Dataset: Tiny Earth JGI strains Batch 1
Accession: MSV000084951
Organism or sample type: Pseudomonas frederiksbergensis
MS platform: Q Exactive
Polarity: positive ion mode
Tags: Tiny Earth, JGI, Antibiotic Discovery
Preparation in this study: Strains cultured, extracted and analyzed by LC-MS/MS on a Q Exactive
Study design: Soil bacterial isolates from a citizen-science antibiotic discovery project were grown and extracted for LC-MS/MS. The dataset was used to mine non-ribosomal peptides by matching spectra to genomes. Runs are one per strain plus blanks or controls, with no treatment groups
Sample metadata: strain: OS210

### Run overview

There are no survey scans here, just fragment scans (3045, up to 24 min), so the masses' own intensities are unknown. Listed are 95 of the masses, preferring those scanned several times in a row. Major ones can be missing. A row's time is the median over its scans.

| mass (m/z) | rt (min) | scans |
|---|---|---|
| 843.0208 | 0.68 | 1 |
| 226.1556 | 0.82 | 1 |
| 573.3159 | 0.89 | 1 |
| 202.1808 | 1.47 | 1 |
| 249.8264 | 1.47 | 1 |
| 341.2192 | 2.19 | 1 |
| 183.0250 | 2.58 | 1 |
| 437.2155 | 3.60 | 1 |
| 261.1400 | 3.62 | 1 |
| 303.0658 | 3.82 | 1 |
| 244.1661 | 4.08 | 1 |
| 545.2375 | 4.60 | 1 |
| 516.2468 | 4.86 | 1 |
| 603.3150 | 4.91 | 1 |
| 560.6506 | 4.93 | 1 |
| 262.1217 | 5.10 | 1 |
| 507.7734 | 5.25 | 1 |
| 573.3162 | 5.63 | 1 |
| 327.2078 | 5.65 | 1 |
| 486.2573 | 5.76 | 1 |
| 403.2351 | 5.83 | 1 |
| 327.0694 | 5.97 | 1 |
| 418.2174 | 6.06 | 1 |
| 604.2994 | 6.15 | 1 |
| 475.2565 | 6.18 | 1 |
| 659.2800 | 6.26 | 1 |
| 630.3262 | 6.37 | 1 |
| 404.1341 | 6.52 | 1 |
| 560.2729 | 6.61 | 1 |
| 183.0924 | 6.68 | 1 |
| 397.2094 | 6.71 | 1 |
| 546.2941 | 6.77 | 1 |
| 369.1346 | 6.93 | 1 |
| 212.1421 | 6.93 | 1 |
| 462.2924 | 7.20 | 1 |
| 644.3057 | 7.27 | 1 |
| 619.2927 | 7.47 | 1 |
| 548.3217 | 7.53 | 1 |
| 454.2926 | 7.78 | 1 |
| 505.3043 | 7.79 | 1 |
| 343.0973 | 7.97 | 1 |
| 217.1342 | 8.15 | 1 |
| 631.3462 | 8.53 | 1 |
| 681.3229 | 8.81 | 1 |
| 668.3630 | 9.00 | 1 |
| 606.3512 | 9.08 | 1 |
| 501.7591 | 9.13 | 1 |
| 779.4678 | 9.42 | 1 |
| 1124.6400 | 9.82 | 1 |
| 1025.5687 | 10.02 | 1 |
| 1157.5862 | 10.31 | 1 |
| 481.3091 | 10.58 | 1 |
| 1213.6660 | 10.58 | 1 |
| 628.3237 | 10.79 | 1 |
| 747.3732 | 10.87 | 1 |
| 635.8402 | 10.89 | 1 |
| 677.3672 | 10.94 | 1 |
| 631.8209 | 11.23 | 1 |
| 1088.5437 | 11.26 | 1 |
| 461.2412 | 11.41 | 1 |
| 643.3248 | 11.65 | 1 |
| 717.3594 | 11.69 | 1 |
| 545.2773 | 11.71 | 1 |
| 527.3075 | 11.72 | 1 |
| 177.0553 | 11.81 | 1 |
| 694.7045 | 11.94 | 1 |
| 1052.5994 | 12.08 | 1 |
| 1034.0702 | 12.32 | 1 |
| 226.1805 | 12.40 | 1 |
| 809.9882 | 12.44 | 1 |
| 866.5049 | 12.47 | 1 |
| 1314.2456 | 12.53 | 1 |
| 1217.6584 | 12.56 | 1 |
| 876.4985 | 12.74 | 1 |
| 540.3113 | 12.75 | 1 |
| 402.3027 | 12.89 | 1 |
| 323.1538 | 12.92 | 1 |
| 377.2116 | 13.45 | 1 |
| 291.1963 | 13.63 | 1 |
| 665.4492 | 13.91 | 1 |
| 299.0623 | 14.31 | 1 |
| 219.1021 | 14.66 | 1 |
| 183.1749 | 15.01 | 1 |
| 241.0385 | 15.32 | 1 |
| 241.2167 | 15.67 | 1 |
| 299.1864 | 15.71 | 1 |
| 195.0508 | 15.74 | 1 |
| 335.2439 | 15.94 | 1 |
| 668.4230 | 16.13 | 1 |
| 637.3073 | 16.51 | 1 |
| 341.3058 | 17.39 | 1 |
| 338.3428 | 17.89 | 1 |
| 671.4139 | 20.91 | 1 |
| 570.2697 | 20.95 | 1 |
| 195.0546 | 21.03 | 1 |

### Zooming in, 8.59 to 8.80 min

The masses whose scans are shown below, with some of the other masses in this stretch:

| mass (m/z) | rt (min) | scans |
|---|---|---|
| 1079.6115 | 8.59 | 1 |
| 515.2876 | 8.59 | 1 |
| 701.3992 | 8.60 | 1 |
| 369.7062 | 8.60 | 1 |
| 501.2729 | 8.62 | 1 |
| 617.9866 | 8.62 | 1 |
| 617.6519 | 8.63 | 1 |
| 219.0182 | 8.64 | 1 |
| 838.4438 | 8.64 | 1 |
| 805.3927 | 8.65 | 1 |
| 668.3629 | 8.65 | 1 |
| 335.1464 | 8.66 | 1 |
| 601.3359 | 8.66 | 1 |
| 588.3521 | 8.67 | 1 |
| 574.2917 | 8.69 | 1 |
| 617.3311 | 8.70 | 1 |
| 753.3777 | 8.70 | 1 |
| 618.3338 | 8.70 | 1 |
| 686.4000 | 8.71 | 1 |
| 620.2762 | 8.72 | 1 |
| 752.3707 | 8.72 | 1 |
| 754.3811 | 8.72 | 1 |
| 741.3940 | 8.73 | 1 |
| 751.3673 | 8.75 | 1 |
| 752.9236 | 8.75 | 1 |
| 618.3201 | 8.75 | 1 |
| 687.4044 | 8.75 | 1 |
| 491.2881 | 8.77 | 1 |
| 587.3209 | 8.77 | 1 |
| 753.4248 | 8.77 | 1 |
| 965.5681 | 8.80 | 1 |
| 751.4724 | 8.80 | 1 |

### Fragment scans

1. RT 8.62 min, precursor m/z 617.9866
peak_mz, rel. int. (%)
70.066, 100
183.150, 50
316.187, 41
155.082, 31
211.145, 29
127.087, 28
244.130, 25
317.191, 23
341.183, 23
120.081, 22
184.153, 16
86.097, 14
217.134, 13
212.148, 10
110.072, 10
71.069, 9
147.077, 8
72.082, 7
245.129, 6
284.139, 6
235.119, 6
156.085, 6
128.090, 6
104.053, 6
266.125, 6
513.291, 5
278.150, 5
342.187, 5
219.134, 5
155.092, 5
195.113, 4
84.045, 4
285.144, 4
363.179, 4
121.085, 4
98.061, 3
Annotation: Low-mass fragments fit 155.082 C7H11N2O2+, 147.077 C5H11N2O3+, 127.087 C6H11N2O+, 120.081 C8H10N+, 110.072 C5H8N3+, 86.097 C5H12N+. Commonly read as 120.081 (phenylalanine immonium), though other structures fit. No formula scored well. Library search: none.

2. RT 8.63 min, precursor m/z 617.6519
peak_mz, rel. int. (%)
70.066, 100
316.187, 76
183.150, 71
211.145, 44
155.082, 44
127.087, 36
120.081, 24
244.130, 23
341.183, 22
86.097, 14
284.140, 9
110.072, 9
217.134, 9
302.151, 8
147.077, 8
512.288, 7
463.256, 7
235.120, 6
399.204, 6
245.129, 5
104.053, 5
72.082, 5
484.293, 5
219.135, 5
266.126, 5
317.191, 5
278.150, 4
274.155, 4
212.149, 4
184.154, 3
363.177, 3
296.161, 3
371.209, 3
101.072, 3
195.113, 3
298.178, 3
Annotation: Low-mass fragments fit 155.082 C7H11N2O2+, 147.077 C5H11N2O3+, 127.087 C6H11N2O+, 120.081 C8H10N+, 110.072 C5H8N3+, 86.097 C5H12N+. Commonly read as 120.081 (phenylalanine immonium), though other structures fit. No formula scored well. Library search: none.

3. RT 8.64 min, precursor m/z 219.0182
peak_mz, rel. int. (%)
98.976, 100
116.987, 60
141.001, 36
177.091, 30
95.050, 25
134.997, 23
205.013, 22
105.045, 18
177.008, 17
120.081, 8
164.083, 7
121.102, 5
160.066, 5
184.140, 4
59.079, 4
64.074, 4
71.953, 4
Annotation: Precursor loses C2H2O to 177.008. Low-mass fragments fit 105.045 C6H5N2+. No formula scored well. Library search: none.

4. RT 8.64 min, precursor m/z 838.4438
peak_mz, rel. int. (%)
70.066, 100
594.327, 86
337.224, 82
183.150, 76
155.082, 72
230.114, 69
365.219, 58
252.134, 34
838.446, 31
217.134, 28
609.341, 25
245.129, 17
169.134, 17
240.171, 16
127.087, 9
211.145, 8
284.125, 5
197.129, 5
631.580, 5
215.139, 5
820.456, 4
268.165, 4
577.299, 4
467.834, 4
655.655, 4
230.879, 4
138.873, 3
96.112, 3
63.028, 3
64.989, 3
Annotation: Low-mass fragments fit 169.134 C9H17N2O+, 155.082 C7H11N2O2+, 127.087 C6H11N2O+. No formula scored well. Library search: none.

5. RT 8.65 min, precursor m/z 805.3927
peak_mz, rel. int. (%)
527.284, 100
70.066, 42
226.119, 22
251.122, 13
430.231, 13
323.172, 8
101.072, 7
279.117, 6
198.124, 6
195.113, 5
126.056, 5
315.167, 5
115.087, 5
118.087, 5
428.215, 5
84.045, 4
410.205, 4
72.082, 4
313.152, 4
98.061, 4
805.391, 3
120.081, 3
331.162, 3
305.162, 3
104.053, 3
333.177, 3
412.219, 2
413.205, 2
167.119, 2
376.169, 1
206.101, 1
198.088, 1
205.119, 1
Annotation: Ion C37H57N8O10S+, likely [M+H]+ of C37H56N8O10S; structure open.
Candidates for C37H56N8O10S [M+H]+, with the chance of each:
0.10 CSCCC(N)C(=O)NC(Cc1ccccc1)C(=O)N1CCCC1C(=O)N1CCCC1C(=O)NC(CCC(N)=O)C(=O)NC(CO)C(=O)NC(C(=O)O)C(C)C (in silico)
0.90 other
Peak assignments:
70.066 C4H8N+
72.082 C4H10N+
84.045 C4H6NO+
101.072 C4H9N2O+
115.087 C5H11N2O+
118.087 C5H12NO2+
126.056 C6H8NO2+
198.124 C9H16N3O2+
226.119 C10H16N3O3+
315.167 C13H23N4O5+
323.172 C15H23N4O4+
410.205 C18H28N5O6+
430.231 C18H32N5O7+
805.391 C37H57N8O10S+ precursor

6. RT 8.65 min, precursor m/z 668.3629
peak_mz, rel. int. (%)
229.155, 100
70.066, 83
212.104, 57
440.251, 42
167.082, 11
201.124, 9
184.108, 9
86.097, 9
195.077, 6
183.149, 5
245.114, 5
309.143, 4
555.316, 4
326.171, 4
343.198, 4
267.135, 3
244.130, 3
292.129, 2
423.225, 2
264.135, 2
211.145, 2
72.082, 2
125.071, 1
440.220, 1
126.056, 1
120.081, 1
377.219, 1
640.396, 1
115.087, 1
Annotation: Ion C30H50N7O10+, likely [M+H]+ of C30H49N7O10; structure open.
Peak assignments:
70.066 C4H8N+
86.097 C5H12N+
167.082 C8H11N2O2+
183.149 C10H19N2O+
184.108 C8H14N3O2+
195.077 C9H11N2O3+
201.124 C9H17N2O3+
212.104 C9H14N3O3+
229.155 C11H21N2O3+
245.114 C10H17N2O5+
555.316 C25H43N6O8+

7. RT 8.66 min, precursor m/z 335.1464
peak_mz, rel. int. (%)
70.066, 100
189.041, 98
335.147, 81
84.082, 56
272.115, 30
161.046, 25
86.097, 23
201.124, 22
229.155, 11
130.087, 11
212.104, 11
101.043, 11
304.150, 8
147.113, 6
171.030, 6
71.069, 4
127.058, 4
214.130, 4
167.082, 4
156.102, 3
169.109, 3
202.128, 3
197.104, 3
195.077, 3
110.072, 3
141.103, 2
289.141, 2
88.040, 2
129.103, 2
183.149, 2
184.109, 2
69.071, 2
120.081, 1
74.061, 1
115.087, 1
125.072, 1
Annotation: Ion C14H27N2O3S2+, likely [M+H]+ of C14H26N2O3S2; structure open.
Candidates for C14H26N2O3S2 [M+H]+, with the chance of each:
0.49 Lipoyllysine, NC(CCCCNC(=O)CCCCC1CCSS1)C(=O)O
0.51 other
Peak assignments:
70.066 C4H8N+
84.082 C5H10N+
86.097 C5H12N+
101.043 C5H9S+
130.087 C6H12NO2+
147.113 C6H15N2O2+
161.046 C7H13S2+
171.030 C8H11S2+
189.041 C8H13OS2+
201.124 C9H17N2O3+
229.155 C11H21N2O3+
272.115 C13H22NOS2+
335.147 C14H27N2O3S2+ precursor

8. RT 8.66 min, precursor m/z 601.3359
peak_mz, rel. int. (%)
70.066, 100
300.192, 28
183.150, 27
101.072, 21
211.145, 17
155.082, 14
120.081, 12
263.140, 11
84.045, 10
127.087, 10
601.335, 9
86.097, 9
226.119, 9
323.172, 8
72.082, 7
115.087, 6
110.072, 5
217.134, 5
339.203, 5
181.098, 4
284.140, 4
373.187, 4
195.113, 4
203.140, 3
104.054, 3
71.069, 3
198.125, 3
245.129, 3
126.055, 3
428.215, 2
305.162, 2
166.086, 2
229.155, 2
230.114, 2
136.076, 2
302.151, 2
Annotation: Ion C30H45N6O7+, likely [M+H]+ of C30H44N6O7; structure open. Likely class: Polypeptides.
Peak assignments:
70.066 C4H8N+
72.082 C4H10N+
84.045 C4H6NO+
86.097 C5H12N+
101.072 C4H9N2O+
110.072 C5H8N3+
115.087 C5H11N2O+
120.081 C8H10N+
127.087 C6H11N2O+
155.082 C7H11N2O2+
181.098 C9H13N2O2+
183.150 C10H19N2O+
211.145 C11H19N2O2+
217.134 C13H17N2O+
226.119 C10H16N3O3+
263.140 C14H19N2O3+
284.140 C16H18N3O2+
300.192 C14H26N3O4+
323.172 C15H23N4O4+
339.203 C16H27N4O4+
601.335 C30H45N6O7+ precursor

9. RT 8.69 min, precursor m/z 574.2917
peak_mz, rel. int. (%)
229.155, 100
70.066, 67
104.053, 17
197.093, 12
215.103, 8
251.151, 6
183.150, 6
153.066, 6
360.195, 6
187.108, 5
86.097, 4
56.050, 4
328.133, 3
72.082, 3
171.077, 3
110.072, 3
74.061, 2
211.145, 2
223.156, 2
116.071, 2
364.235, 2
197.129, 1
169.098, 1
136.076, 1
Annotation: Ion C25H44N5O8S+, likely [M+H]+ of C25H43N5O8S; structure open. Likely class: Carboxylic acids and derivatives.
Peak assignments:
56.050 C3H6N+
70.066 C4H8N+
86.097 C5H12N+
104.053 C4H10NS+
153.066 C7H9N2O2+
183.150 C10H19N2O+
187.108 C8H15N2O3+
197.093 C9H13N2O3+
215.103 C9H15N2O4+
229.155 C11H21N2O3+
251.151 C12H19N4O2+
360.195 C16H30N3O4S+

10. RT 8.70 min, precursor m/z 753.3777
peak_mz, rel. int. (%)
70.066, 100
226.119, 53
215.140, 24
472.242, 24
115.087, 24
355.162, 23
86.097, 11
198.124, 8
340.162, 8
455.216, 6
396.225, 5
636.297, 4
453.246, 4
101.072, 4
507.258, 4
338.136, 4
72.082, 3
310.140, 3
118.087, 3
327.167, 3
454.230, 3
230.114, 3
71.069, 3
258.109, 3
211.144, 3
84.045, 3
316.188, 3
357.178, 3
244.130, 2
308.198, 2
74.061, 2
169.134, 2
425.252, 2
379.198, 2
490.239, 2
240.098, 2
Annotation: Ion C33H53N8O12+, likely [M+H]+ of C33H52N8O12; structure open.
Candidates for C33H52N8O12 [M+H]+, with the chance of each:
0.06 CC(C)CC(NC(=O)CNC(=O)C1CCC(=O)N1)C(=O)N1CCCC1C(=O)NC(CCC(N)=O)C(=O)NC(CCC(=O)O)C(=O)NC(C(=O)O)C(C)C (in silico)
0.04 CCC(C)C(NC(=O)CNC(=O)C1CCC(=O)N1)C(=O)N1CCCC1C(=O)NC(CCC(N)=O)C(=O)NC(CCC(=O)O)C(=O)NC(C(=O)O)C(C)C (in silico)
0.90 other
Peak assignments:
70.066 C4H8N+
86.097 C5H12N+
101.072 C4H9N2O+
115.087 C5H11N2O+
198.124 C9H16N3O2+
215.140 C10H19N2O3+
226.119 C10H16N3O3+

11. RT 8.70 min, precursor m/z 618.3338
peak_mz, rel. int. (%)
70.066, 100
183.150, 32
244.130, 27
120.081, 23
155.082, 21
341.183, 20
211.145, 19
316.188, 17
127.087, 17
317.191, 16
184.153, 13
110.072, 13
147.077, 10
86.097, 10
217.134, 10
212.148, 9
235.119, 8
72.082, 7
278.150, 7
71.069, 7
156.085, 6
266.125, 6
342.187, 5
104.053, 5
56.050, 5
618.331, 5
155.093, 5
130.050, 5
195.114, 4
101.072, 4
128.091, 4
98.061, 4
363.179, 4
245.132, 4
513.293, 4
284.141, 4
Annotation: Best ion formula, uncertain: C30H45N6O8+. The selected precursor is its M+1 isotope peak.

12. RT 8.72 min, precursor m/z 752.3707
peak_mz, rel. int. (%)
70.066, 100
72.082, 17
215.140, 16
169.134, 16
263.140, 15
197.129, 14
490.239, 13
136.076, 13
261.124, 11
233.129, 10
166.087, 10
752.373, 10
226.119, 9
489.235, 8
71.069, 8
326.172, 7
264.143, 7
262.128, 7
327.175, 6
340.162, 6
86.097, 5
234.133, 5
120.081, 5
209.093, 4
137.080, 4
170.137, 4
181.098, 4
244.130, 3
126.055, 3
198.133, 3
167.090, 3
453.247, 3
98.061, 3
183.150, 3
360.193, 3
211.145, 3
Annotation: Ion C38H51N6O10+, likely [M+H]+ of C38H50N6O10; structure open. The selected precursor is its M+1 isotope peak.

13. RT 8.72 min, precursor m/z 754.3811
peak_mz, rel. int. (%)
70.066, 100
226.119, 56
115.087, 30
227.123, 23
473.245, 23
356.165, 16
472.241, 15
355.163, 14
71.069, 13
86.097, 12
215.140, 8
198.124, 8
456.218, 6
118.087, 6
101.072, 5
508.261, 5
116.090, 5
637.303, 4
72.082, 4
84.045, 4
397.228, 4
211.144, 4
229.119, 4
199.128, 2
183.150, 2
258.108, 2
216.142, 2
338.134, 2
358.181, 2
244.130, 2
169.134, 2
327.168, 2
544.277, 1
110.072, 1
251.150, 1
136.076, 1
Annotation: Best ion formula, uncertain: C33H53N8O12+. The selected precursor is its M+1 isotope peak.

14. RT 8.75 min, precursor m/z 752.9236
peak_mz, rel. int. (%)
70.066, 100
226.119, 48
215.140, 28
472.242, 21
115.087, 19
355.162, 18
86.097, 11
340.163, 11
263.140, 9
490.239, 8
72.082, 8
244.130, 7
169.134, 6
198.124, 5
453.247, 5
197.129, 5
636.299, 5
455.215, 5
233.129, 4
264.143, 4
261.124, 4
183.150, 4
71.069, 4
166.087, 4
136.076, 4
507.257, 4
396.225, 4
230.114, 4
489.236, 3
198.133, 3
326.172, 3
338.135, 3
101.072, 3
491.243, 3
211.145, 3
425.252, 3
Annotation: Low-mass fragments fit 169.134 C9H17N2O+, 115.087 C5H11N2O+, 86.097 C5H12N+. No formula scored well. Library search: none.

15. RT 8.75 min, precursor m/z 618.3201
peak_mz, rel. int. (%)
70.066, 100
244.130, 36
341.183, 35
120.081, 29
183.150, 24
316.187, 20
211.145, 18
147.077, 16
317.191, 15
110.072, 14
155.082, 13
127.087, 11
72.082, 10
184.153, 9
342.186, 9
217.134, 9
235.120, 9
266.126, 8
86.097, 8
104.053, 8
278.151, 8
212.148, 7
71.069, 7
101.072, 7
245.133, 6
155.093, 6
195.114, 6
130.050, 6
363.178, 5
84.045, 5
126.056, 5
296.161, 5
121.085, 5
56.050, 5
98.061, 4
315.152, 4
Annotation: Low-mass fragments fit 155.093 C6H11N4O+, 155.082 C7H11N2O2+, 147.077 C5H11N2O3+, 130.050 C5H8NO3+, 127.087 C6H11N2O+, 120.081 C8H10N+, 110.072 C5H8N3+, 101.072 C4H9N2O+, 86.097 C5H12N+. Commonly read as 120.081 (phenylalanine immonium), though other structures fit. No formula scored well. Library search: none.

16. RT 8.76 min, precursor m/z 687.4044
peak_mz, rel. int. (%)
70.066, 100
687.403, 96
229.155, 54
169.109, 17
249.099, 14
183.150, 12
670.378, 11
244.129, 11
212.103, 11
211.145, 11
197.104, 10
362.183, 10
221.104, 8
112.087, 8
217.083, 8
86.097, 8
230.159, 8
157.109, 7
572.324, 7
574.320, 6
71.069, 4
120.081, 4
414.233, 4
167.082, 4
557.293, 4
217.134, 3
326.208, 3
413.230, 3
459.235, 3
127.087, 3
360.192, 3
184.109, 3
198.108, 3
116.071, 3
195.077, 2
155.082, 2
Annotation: Best ion formula, uncertain: C33H52N9O7+. The selected precursor is its M+1 isotope peak.

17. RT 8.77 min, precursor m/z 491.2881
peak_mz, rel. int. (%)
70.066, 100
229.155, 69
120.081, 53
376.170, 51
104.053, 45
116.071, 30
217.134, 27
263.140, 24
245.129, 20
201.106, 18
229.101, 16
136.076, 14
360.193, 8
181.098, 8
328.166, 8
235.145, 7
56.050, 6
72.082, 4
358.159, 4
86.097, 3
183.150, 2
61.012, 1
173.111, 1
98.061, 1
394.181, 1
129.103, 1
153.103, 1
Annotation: Ion C25H39N4O6+, likely [M+H]+ of C25H38N4O6; structure open.
Peak assignments:
56.050 C3H6N+
70.066 C4H8N+
72.082 C4H10N+
116.071 C5H10NO2+
120.081 C8H10N+
136.076 C8H10NO+
181.098 C9H13N2O2+
217.134 C13H17N2O+
229.101 C18H13+
229.155 C11H21N2O3+
235.145 C13H19N2O2+
245.129 C14H17N2O2+
263.140 C14H19N2O3+
328.166 C18H22N3O3+
360.193 C19H26N3O4+

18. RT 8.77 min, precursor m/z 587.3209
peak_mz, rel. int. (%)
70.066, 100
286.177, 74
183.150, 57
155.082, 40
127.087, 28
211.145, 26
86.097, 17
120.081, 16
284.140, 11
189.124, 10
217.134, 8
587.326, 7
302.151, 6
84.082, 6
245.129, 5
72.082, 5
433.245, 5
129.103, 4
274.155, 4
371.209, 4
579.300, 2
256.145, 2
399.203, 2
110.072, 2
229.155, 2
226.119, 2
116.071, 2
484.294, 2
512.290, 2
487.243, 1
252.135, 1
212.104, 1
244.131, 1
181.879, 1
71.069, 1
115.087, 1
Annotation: Ion C29H43N6O7+, likely [M+H]+ of C29H42N6O7; structure open.
Candidates for C29H42N6O7 [M+H]+, with the chance of each:
0.18 CC(C)CC(NC(=O)C1CCCN1C(=O)C(Cc1ccccc1)NC(=O)C1CCCN1C(=O)CN)C(=O)NCC(=O)O (in silico)
0.82 other
Peak assignments:
70.066 C4H8N+
72.082 C4H10N+
84.082 C5H10N+
86.097 C5H12N+
120.081 C8H10N+
127.087 C6H11N2O+
129.103 C6H13N2O+
155.082 C7H11N2O2+
183.150 C10H19N2O+
189.124 C8H17N2O3+
211.145 C11H19N2O2+
217.134 C13H17N2O+
245.129 C14H17N2O2+
284.140 C16H18N3O2+
286.177 C13H24N3O4+
302.151 C16H20N3O3+
587.326 C29H43N6O7+ precursor

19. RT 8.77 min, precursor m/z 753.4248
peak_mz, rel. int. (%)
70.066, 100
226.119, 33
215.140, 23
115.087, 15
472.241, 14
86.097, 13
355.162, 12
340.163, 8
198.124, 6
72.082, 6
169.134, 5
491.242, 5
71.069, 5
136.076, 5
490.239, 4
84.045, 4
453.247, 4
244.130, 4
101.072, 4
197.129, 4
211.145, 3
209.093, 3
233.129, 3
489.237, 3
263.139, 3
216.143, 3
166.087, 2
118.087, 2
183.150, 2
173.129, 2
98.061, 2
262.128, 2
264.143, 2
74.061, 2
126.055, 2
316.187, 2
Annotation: Low-mass fragments fit 169.134 C9H17N2O+, 115.087 C5H11N2O+, 86.097 C5H12N+. No formula scored well. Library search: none.

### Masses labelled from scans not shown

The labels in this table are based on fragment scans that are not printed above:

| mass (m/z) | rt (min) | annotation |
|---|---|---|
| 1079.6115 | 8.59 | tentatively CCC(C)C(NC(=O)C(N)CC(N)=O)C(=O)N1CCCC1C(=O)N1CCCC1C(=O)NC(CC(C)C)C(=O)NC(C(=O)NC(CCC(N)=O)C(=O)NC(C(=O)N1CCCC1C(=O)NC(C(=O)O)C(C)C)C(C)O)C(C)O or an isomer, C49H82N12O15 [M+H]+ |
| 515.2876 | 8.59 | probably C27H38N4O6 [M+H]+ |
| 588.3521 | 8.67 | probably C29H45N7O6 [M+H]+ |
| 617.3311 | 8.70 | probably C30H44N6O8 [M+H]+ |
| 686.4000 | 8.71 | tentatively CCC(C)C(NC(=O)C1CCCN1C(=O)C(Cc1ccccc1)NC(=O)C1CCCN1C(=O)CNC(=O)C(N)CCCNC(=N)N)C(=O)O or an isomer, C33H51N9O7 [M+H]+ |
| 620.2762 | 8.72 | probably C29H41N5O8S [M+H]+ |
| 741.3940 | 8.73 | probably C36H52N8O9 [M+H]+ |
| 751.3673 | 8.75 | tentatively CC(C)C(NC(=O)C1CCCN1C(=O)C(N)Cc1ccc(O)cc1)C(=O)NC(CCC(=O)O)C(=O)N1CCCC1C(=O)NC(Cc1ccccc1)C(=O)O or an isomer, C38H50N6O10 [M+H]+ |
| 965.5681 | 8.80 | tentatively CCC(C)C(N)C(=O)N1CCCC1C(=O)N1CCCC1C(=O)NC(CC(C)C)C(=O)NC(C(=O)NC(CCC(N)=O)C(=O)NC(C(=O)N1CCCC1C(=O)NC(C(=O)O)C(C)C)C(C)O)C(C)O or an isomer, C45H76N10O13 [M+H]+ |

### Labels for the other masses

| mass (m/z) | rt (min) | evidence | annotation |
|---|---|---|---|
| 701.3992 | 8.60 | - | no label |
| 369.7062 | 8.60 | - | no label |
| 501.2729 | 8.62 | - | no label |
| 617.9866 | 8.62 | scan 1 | no label |
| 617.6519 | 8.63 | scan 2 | no label |
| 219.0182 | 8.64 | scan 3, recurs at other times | no label (perhaps background, or a peak's tail) |
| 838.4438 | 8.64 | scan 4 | no label |
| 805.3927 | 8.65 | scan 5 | probably C37H56N8O10S [M+H]+ |
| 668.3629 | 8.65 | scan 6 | probably C30H49N7O10 [M+H]+ |
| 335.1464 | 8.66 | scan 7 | probably C14H26N2O3S2 [M+H]+ |
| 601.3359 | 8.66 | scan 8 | probably C30H44N6O7 [M+H]+ |
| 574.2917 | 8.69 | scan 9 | probably C25H43N5O8S [M+H]+ |
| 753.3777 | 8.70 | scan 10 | probably C33H52N8O12 [M+H]+ |
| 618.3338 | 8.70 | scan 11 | perhaps an isotope peak of C30H45N6O8+ |
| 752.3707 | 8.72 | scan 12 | perhaps an isotope peak of C38H51N6O10+ |
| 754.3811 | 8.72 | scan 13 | perhaps an isotope peak of C33H53N8O12+ |
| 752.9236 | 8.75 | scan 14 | no label |
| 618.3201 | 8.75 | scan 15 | no label |
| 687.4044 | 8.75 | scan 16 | perhaps an isotope peak of C33H52N9O7+ |
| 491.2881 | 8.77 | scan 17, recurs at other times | probably C25H38N4O6 [M+H]+ (perhaps background, or a peak's tail) |
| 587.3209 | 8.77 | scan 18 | probably C29H42N6O7 [M+H]+ |
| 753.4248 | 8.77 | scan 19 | no label |
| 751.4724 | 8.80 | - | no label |